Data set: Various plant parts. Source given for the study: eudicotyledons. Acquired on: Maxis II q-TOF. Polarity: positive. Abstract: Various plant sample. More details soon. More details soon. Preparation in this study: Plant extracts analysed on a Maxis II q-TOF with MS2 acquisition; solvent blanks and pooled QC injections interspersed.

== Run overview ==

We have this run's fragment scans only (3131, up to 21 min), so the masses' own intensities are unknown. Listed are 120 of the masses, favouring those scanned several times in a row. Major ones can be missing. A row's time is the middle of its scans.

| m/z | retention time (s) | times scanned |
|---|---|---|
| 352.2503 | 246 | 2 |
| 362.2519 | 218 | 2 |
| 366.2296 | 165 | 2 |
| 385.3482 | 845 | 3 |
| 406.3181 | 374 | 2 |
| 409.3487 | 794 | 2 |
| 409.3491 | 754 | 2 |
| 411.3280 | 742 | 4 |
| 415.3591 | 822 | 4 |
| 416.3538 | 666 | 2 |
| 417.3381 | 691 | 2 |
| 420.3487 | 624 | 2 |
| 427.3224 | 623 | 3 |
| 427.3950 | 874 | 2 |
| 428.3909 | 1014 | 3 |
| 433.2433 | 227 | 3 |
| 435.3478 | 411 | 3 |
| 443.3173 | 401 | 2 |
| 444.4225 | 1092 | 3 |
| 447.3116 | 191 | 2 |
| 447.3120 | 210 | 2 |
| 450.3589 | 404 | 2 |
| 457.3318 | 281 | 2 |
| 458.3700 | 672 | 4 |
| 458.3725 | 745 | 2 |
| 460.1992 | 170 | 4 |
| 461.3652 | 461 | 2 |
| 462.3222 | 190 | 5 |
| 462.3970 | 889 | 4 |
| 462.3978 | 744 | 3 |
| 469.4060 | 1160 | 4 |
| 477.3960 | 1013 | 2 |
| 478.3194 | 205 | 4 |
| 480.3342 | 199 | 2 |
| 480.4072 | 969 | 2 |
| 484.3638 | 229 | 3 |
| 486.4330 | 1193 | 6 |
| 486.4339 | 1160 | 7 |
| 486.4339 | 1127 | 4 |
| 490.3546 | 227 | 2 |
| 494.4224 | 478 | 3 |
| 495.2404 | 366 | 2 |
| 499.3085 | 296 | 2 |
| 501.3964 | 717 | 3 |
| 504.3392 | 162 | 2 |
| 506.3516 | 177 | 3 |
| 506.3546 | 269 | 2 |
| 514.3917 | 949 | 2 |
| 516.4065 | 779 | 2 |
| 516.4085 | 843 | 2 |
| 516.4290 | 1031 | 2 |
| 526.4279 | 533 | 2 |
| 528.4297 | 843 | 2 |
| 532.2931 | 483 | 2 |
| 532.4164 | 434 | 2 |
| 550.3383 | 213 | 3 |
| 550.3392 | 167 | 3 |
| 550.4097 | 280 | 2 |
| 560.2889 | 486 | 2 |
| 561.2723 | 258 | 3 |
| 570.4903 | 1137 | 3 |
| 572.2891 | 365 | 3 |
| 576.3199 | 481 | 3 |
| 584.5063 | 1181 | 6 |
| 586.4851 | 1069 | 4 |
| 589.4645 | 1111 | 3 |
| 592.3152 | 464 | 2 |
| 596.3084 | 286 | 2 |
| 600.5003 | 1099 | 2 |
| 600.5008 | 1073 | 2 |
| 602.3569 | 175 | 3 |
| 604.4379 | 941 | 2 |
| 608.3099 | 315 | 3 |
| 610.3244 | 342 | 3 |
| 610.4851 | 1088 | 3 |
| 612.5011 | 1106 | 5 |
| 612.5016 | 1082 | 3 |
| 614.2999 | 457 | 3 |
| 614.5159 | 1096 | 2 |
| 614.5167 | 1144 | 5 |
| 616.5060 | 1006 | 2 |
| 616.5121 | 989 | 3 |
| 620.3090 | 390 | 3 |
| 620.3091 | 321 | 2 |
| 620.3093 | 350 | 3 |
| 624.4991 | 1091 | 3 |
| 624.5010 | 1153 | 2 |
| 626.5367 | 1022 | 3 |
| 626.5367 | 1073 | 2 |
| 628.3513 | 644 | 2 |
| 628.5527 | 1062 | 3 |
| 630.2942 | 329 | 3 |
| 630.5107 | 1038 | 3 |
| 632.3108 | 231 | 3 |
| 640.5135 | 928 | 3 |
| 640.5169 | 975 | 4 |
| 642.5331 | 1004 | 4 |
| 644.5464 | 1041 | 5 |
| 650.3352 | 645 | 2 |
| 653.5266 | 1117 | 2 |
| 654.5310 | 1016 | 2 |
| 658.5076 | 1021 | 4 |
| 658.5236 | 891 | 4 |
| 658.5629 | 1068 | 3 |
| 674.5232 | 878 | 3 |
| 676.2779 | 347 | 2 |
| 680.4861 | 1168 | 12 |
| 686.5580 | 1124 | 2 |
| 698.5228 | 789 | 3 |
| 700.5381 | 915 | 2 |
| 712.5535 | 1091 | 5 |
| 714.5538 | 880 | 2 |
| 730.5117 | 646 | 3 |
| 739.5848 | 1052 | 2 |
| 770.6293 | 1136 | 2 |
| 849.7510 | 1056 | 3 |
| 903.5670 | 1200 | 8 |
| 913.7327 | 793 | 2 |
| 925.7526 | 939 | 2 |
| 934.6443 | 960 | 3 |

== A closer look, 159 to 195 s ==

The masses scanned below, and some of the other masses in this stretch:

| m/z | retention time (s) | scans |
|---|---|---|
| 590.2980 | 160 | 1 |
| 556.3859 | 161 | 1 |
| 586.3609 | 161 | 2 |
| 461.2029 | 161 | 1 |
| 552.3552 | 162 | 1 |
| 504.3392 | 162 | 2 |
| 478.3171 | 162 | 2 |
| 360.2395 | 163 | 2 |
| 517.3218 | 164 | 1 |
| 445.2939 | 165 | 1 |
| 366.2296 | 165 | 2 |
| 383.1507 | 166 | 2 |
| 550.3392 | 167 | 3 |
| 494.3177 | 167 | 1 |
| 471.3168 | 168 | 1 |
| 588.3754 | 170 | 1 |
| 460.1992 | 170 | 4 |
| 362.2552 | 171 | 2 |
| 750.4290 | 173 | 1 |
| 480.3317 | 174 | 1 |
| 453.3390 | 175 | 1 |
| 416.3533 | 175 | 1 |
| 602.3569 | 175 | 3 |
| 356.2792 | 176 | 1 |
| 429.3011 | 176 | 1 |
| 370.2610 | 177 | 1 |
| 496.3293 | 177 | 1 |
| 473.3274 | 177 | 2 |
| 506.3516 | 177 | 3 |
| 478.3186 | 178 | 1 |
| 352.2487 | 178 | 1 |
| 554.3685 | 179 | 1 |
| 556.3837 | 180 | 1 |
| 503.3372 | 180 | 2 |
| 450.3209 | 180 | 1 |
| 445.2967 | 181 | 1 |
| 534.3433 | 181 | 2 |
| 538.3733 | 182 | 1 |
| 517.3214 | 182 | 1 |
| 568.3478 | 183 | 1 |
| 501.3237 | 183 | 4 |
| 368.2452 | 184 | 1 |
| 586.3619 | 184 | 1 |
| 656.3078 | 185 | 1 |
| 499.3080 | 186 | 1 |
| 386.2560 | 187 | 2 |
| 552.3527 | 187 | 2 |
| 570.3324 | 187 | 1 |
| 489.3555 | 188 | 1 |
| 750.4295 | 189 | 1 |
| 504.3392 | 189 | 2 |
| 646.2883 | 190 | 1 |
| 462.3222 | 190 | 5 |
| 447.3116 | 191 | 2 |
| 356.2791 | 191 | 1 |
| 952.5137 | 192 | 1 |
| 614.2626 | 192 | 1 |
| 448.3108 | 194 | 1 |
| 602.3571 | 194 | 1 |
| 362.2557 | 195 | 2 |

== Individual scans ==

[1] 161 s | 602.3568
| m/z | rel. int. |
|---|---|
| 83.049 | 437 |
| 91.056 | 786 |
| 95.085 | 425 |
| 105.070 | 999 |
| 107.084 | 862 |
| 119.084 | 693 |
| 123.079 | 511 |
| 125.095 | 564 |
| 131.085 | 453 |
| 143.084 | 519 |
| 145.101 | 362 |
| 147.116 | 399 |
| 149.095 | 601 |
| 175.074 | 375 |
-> Fragments with one fitting formula: 145.101 C11H13+, 105.070 C8H9+, 95.085 C7H11+.

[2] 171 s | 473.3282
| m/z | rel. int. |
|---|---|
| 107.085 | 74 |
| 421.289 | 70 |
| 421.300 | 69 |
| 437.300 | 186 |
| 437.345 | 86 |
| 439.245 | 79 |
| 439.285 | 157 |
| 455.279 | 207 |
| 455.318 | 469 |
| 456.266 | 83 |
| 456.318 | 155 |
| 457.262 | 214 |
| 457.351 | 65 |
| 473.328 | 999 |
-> Best ion formula, uncertain: C29H45O5+.

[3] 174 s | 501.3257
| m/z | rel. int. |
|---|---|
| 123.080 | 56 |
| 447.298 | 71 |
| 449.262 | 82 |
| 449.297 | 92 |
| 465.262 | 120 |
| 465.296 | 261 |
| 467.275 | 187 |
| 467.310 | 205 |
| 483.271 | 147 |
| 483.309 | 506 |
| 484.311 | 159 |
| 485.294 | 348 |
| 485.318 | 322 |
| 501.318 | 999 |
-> Ion formula C30H45O6+; adduct and structure open. This scan alone may not settle the call.

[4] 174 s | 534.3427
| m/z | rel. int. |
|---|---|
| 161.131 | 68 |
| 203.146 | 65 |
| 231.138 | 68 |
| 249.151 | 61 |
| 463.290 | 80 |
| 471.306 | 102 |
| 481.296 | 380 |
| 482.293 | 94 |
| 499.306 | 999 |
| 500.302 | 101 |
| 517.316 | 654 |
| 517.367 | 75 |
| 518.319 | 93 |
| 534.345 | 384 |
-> Best ion formula, uncertain: C30H48NO7+. Confidence 0.54.
Peak formulas, by exact mass:
- m/z 534.345 precursor
- m/z 517.316 C30H45O7+
- m/z 500.302 C29H42NO6+
- m/z 499.306 C30H43O6+
- m/z 481.296 C30H41O5+
- m/z 231.138 C15H19O2+

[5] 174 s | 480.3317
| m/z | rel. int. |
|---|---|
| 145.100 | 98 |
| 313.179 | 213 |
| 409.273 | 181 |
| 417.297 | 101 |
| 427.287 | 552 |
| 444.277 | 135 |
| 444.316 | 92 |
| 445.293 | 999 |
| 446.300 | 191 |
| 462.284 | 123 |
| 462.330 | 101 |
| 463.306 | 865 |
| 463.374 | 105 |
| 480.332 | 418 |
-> Best ion formula, uncertain: C27H46NO6+. This scan alone may not settle the call. Confidence 0.70.
Peak formulas, by exact mass:
- m/z 480.332 precursor
- m/z 463.306 C27H43O6+
- m/z 445.293 C27H41O5+
- m/z 409.273 C27H37O3+
- m/z 145.100 C11H13+

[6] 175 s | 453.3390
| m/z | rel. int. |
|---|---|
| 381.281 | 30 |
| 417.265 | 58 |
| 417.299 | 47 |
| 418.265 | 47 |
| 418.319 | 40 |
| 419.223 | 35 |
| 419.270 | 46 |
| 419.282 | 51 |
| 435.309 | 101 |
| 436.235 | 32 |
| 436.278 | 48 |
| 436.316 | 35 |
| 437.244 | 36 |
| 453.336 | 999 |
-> Best ion formula, uncertain: C30H45O3+. This spectrum alone may not be enough to confirm it.

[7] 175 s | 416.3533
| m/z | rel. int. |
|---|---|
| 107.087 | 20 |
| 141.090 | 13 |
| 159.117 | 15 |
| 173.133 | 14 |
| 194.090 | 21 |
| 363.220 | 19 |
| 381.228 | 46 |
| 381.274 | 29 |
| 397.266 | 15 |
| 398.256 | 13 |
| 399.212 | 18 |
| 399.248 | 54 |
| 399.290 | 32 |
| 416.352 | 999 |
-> Fragments with one fitting formula: 173.133 C13H17+, 159.117 C12H15+.

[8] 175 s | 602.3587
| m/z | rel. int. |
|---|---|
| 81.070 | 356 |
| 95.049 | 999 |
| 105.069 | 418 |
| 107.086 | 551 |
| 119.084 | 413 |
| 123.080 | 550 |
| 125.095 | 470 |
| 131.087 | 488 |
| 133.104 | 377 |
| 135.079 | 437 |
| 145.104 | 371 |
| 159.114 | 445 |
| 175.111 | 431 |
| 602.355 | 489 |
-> Fragments with one fitting formula: 107.086 C8H11+, 95.049 C6H7O+, 81.070 C6H9+.

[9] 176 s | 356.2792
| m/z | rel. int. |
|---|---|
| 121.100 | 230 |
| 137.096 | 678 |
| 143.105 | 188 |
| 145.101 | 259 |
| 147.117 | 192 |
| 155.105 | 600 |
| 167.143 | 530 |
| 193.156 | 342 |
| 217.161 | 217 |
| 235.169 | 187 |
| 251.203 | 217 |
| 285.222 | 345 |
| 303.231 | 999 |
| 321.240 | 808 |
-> Neutral losses: H2O + NH3 to 321.240. Fragments with one fitting formula: 147.117 C11H15+, 145.101 C11H13+, 137.096 C9H13O+.

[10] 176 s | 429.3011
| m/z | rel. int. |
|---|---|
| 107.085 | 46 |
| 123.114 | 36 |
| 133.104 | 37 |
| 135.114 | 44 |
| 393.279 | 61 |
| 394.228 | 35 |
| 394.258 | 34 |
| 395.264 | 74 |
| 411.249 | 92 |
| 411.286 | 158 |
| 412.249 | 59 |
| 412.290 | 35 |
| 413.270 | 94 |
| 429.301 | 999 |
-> Best ion formula, uncertain: C27H41O4+.

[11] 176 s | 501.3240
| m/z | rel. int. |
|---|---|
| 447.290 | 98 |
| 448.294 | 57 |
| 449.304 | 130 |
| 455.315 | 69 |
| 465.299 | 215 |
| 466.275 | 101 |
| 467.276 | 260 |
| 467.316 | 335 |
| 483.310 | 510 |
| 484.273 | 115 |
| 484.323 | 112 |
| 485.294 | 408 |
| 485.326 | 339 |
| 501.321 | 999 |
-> Ion formula C30H45O6+; adduct and structure open.

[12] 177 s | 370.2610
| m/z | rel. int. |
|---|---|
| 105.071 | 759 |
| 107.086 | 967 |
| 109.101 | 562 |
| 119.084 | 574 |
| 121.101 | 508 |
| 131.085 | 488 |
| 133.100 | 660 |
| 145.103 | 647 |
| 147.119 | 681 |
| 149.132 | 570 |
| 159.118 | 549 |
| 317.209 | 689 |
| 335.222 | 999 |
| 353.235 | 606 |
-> Ion formula C20H36NO5+; adduct and structure open. Confidence 0.95.
Peak formulas, by exact mass:
- m/z 335.222 C20H31O4+
- m/z 159.118 C12H15+
- m/z 131.085 C10H11+
- m/z 109.101 C8H13+
- m/z 107.086 C8H11+

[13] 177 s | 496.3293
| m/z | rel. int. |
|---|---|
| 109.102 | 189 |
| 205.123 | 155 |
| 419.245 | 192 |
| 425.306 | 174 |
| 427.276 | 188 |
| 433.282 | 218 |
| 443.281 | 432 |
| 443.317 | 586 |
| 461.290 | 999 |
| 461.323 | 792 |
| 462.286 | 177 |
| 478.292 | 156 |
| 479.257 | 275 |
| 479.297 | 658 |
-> Best ion formula, uncertain: C27H46NO7+.

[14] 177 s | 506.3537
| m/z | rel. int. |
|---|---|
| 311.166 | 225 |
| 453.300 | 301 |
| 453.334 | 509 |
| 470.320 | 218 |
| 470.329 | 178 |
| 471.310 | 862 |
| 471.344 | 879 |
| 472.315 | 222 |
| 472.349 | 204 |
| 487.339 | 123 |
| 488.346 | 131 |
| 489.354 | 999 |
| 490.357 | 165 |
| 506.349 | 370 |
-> Neutral losses: 2 H2O to 470.329.

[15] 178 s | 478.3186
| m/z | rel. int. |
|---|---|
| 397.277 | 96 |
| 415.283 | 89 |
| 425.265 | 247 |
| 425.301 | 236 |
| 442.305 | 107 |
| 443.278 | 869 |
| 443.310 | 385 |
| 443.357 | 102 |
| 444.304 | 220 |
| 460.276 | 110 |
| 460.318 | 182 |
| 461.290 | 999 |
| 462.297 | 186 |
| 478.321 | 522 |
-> Neutral losses: NH3 to 461.290, H2O + NH3 to 443.278.

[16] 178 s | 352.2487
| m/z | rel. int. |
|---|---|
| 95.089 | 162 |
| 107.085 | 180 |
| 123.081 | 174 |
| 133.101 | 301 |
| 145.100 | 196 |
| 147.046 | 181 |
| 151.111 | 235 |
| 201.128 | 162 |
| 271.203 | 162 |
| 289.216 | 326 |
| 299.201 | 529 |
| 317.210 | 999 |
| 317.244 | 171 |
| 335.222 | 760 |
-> Ion formula C20H34NO4+; adduct and structure open. Confidence 0.99.
Peak formulas, by exact mass:
- m/z 335.222 C20H31O4+
- m/z 317.210 C20H29O3+
- m/z 299.201 C20H27O2+
- m/z 289.216 C19H29O2+
- m/z 123.081 C8H11O+
- m/z 107.085 C8H11+

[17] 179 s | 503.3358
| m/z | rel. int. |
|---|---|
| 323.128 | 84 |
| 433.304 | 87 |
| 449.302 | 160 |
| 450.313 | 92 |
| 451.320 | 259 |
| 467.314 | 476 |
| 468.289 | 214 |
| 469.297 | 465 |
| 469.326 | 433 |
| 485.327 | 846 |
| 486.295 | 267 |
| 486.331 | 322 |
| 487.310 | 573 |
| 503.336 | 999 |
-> Ion formula C30H47O6+; adduct and structure open. This scan alone may not settle the call. Confidence 0.95.
Peak formulas, by exact mass:
- m/z 503.336 precursor
- m/z 485.327 C30H45O5+
- m/z 469.297 C29H41O5+
- m/z 467.314 C30H43O4+
- m/z 450.313 C30H42O3+•

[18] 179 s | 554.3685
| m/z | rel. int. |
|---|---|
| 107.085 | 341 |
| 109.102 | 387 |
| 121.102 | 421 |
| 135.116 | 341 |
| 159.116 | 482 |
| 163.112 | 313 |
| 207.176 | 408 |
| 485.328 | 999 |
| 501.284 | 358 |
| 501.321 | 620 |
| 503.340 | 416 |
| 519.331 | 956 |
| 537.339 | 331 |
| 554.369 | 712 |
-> Likely formula C30H48O8 ([M+NH4]+, ion C30H52NO8+). This scan alone may not settle the call. Confidence 0.75.
Peak formulas, by exact mass:
- m/z 554.369 precursor
- m/z 537.339 C30H49O8+
- m/z 519.331 C30H47O7+
- m/z 501.321 C30H45O6+
- m/z 163.112 C11H15O+
- m/z 159.116 C12H15+
- m/z 109.102 C8H13+
- m/z 107.085 C8H11+

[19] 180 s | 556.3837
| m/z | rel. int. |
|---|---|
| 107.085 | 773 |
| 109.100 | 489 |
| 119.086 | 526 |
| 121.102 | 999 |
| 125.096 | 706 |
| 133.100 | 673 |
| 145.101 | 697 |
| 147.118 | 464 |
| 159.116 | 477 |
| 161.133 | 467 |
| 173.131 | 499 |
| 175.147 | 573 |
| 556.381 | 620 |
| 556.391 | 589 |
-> Ion formula C30H54NO8+; adduct and structure open.

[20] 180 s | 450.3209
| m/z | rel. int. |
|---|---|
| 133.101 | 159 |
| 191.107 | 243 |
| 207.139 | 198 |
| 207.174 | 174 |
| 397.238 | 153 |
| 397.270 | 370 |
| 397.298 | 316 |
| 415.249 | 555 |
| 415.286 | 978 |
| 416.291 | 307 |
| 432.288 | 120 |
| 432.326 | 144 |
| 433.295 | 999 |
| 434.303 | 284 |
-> Not annotated.

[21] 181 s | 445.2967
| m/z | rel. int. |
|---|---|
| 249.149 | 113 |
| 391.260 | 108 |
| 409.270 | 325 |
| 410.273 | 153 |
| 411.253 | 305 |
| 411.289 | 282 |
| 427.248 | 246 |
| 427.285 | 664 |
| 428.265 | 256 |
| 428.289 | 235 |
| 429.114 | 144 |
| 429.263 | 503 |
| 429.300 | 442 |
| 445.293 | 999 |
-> Best ion formula, uncertain: C27H41O5+.

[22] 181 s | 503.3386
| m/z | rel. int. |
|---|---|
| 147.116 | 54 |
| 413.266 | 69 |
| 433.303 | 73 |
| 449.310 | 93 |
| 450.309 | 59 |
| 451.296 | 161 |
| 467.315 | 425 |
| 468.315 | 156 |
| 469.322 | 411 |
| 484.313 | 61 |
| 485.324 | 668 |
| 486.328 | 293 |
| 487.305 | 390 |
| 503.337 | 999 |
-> Ion formula C30H47O6+; adduct and structure open. Confidence 0.98.
Peak formulas, by exact mass:
- m/z 503.337 precursor
- m/z 487.305 C29H43O6+
- m/z 485.324 C30H45O5+
- m/z 467.315 C30H43O4+
- m/z 413.266 C26H37O4+
- m/z 147.116 C11H15+

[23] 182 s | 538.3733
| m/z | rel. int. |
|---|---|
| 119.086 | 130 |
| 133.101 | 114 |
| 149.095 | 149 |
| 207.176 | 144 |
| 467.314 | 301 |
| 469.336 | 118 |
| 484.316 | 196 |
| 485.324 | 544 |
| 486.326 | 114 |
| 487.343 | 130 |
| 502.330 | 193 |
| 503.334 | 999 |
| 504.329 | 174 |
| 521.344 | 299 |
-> Best ion formula, uncertain: C30H52NO7+. This spectrum alone may not be enough to confirm it. Confidence 0.59.
Peak formulas, by exact mass:
- m/z 504.329 C29H46NO6+
- m/z 503.334 C30H47O6+
- m/z 502.330 C30H46O6+•
- m/z 485.324 C30H45O5+
- m/z 484.316 C30H44O5+•
- m/z 467.314 C30H43O4+
- m/z 119.086 C9H11+

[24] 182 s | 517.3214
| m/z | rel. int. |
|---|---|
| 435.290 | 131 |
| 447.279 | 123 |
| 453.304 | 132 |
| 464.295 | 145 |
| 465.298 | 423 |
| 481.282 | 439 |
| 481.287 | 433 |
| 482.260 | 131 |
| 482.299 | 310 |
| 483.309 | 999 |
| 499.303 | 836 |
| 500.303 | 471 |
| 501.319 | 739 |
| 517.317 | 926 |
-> Best ion formula, uncertain: C30H45O7+. This scan alone may not settle the call.

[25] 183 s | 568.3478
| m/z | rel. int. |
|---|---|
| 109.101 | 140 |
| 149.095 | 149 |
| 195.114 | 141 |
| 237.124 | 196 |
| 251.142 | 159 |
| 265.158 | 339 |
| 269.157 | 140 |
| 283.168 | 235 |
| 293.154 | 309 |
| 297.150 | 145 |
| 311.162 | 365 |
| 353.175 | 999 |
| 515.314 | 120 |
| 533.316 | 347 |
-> Fragments with one fitting formula: 109.101 C8H13+.

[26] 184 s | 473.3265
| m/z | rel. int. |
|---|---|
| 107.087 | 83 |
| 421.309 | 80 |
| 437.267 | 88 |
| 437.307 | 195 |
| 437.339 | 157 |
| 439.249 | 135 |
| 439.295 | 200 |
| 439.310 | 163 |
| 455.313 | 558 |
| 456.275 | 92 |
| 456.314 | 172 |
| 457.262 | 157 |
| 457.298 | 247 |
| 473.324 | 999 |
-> Neutral losses: H2O to 455.313.

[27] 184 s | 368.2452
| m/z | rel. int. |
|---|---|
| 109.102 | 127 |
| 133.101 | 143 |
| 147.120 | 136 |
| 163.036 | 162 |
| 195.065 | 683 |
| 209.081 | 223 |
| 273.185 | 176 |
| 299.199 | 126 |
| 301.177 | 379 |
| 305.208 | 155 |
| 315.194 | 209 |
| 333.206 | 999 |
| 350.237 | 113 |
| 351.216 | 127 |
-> Ion formula C20H34NO5+; adduct and structure open. Confidence 0.97.
Peak formulas, by exact mass:
- m/z 351.216 C20H31O5+
- m/z 333.206 C20H29O4+
- m/z 315.194 C20H27O3+
- m/z 273.185 C18H25O2+
- m/z 209.081 C11H13O4+
- m/z 195.065 C10H11O4+

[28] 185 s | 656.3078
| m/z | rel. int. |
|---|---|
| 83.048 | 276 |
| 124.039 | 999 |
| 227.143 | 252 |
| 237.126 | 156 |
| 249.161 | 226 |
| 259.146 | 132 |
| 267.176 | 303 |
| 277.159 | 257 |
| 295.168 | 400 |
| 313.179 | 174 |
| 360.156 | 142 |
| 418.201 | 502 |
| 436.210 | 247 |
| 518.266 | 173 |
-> Likely formula C35H45NO11 ([M+H]+, ion C35H46NO11+). This scan alone may not settle the call. Confidence 0.72.
Peak formulas, by exact mass:
- m/z 518.266 C32H38O6+•
- m/z 436.210 C26H30NO5+
- m/z 418.201 C26H28NO4+
- m/z 360.156 C20H24O6+•
- m/z 313.179 C20H25O3+
- m/z 295.168 C20H23O2+
- m/z 277.159 C20H21O+
- m/z 267.176 C19H23O+
- m/z 237.126 C17H17O+
- m/z 227.143 C16H19O+
- m/z 124.039 C6H6NO2+
Candidates for C35H45NO11 [M+H]+, with the chance of each:
- 0.33 C=C1CC(OC(C)=O)C(OC(=O)c2cccnc2)C(C)(C)C=CC(C)C(=O)C2(OC(C)=O)CC(C)C(OC(=O)CC)C2C1OC(C)=O
- 0.67 something else

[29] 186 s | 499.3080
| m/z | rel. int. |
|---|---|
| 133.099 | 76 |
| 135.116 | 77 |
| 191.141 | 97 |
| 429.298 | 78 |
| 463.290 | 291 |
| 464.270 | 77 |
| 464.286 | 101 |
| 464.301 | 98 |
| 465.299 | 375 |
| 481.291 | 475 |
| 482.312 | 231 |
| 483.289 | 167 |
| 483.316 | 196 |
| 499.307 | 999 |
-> Best ion formula, uncertain: C30H43O6+.

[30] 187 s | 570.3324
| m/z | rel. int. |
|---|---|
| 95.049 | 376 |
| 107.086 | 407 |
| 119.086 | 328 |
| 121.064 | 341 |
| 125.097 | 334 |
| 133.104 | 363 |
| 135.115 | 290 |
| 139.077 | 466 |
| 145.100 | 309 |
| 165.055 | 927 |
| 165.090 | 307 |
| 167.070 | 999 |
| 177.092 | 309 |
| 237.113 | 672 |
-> Best ion formula, uncertain: C29H48NO10+. Confidence 0.76.
Peak formulas, by exact mass:
- m/z 237.113 C13H17O4+
- m/z 167.070 C9H11O3+
- m/z 165.090 C10H13O2+
- m/z 165.055 C9H9O3+
- m/z 125.097 C8H13O+
- m/z 121.064 C8H9O+
- m/z 119.086 C9H11+
- m/z 107.086 C8H11+
- m/z 95.049 C6H7O+

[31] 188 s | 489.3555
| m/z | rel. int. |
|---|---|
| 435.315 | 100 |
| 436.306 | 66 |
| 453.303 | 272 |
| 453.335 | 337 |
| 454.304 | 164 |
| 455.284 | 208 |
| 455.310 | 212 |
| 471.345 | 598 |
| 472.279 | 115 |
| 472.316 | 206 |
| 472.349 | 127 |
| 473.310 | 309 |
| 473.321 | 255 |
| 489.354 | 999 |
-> Neutral losses: H2O to 471.345.

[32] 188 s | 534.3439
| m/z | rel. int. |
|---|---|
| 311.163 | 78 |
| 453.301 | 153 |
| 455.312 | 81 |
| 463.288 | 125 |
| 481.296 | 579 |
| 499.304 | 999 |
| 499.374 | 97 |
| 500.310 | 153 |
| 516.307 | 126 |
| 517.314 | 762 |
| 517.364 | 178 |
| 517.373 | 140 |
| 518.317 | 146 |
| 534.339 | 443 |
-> Ion formula C30H48NO7+; adduct and structure open. Confidence 0.97.
Peak formulas, by exact mass:
- m/z 534.339 precursor
- m/z 517.314 C30H45O7+
- m/z 516.307 C30H44O7+•
- m/z 500.310 C30H44O6+•
- m/z 499.304 C30H43O6+
- m/z 481.296 C30H41O5+
- m/z 453.301 C29H41O4+
Candidates for C30H44O7 [M+NH4]+, with the chance of each:
- 0.32 Ganoderic acid A, CC(CC(=O)CC(C)C1CC(O)C2(C)C3=C(C(=O)CC12C)C1(C)CCC(=O)C(C)(C)C1CC3O)C(=O)O
- 0.68 something else

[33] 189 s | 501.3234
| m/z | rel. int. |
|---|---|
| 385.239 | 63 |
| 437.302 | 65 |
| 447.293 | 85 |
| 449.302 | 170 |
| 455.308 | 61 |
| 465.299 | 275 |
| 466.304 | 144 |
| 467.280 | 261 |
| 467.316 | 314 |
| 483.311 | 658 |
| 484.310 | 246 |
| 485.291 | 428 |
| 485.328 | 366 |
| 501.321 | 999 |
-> Ion formula C30H45O6+; adduct and structure open. Confidence 0.98.
Peak formulas, by exact mass:
- m/z 501.321 precursor
- m/z 485.291 C29H41O6+
- m/z 483.311 C30H43O5+
- m/z 467.280 C29H39O5+
- m/z 465.299 C30H41O4+
- m/z 385.239 C24H33O4+

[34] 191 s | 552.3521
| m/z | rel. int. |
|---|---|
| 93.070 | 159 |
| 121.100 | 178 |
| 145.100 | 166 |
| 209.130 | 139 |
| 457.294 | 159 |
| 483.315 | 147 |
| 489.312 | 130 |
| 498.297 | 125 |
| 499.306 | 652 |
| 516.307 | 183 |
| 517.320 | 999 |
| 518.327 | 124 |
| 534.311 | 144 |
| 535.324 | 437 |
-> Neutral losses: NH3 to 535.324. Fragments with one fitting formula: 93.070 C7H9+.

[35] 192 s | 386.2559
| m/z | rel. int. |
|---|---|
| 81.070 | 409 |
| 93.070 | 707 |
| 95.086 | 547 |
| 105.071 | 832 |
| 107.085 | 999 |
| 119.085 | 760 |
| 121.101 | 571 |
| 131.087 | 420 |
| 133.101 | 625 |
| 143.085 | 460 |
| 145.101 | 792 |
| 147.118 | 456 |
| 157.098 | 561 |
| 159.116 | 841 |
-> Likely formula C20H32O6 ([M+NH4]+, ion C20H36NO6+). Confidence 0.93.
Peak formulas, by exact mass:
- m/z 159.116 C12H15+
- m/z 145.101 C11H13+
- m/z 143.085 C11H11+
- m/z 119.085 C9H11+
- m/z 107.085 C8H11+
- m/z 105.071 C8H9+
- m/z 95.086 C7H11+
- m/z 93.070 C7H9+
- m/z 81.070 C6H9+

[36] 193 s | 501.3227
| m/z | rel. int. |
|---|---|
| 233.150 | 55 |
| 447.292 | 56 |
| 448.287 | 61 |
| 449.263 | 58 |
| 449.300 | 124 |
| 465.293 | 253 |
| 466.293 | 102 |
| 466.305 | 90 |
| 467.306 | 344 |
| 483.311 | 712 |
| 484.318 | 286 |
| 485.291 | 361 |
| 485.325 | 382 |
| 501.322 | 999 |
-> Ion formula C30H45O6+; adduct and structure open. Confidence 0.94.
Peak formulas, by exact mass:
- m/z 501.322 precursor
- m/z 485.291 C29H41O6+
- m/z 484.318 C30H44O5+•
- m/z 483.311 C30H43O5+
- m/z 447.292 C30H39O3+

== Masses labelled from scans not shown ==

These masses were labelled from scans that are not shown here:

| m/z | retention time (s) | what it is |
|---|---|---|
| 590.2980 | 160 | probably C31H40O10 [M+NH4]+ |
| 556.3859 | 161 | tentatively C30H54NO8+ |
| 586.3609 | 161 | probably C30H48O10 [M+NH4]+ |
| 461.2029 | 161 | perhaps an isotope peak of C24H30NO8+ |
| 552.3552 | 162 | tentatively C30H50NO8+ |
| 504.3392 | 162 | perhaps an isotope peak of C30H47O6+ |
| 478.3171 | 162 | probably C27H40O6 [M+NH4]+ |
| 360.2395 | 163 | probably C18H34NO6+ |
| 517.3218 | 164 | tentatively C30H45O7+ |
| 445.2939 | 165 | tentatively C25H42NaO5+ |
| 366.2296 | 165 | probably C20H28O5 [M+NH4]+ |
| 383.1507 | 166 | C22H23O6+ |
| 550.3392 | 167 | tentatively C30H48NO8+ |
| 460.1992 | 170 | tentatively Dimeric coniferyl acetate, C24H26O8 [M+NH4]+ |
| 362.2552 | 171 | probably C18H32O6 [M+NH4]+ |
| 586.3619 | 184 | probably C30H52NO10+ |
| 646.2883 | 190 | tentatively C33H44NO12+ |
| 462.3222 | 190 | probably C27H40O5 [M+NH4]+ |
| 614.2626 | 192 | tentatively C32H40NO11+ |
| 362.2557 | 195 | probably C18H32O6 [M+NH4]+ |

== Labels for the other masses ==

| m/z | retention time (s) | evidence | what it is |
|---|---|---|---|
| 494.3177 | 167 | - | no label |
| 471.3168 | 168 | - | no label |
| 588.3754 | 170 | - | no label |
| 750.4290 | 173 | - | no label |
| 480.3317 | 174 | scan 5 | tentatively C27H46NO6+ |
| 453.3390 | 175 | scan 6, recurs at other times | tentatively C30H45O3+ (perhaps background, or a peak's tail) |
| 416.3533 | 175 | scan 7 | no label |
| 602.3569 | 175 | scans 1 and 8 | no label |
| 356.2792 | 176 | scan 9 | no label |
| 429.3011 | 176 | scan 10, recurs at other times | tentatively C27H41O4+ (perhaps background, or a peak's tail) |
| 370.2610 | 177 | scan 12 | C20H36NO5+ |
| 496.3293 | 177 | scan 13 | tentatively C27H46NO7+ |
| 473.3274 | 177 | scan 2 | tentatively C29H45O5+ |
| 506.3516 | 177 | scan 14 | no label |
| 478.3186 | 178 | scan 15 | no label |
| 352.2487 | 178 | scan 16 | C20H34NO4+ |
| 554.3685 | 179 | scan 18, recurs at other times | probably C30H48O8 [M+NH4]+ (perhaps background, or a peak's tail) |
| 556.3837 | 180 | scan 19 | probably C30H54NO8+ |
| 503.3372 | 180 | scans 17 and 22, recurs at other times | probably C30H47O6+ (perhaps background, or a peak's tail) |
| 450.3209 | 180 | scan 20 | no label |
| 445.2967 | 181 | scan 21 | tentatively C27H41O5+ |
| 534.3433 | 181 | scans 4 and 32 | tentatively C30H48NO7+ |
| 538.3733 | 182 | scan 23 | tentatively C30H52NO7+ |
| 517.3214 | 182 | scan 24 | tentatively C30H45O7+ |
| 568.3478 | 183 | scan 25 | no label |
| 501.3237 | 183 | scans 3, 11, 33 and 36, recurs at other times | probably C30H45O6+ (perhaps background, or a peak's tail) |
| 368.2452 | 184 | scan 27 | C20H34NO5+ |
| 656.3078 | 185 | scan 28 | probably C35H45NO11 [M+H]+ |
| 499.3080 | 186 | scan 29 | tentatively C30H43O6+ |
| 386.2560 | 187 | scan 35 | probably C20H32O6 [M+NH4]+ |
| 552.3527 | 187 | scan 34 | no label |
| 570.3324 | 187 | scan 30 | tentatively C29H48NO10+ |
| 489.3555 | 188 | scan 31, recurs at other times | no label (perhaps background, or a peak's tail) |
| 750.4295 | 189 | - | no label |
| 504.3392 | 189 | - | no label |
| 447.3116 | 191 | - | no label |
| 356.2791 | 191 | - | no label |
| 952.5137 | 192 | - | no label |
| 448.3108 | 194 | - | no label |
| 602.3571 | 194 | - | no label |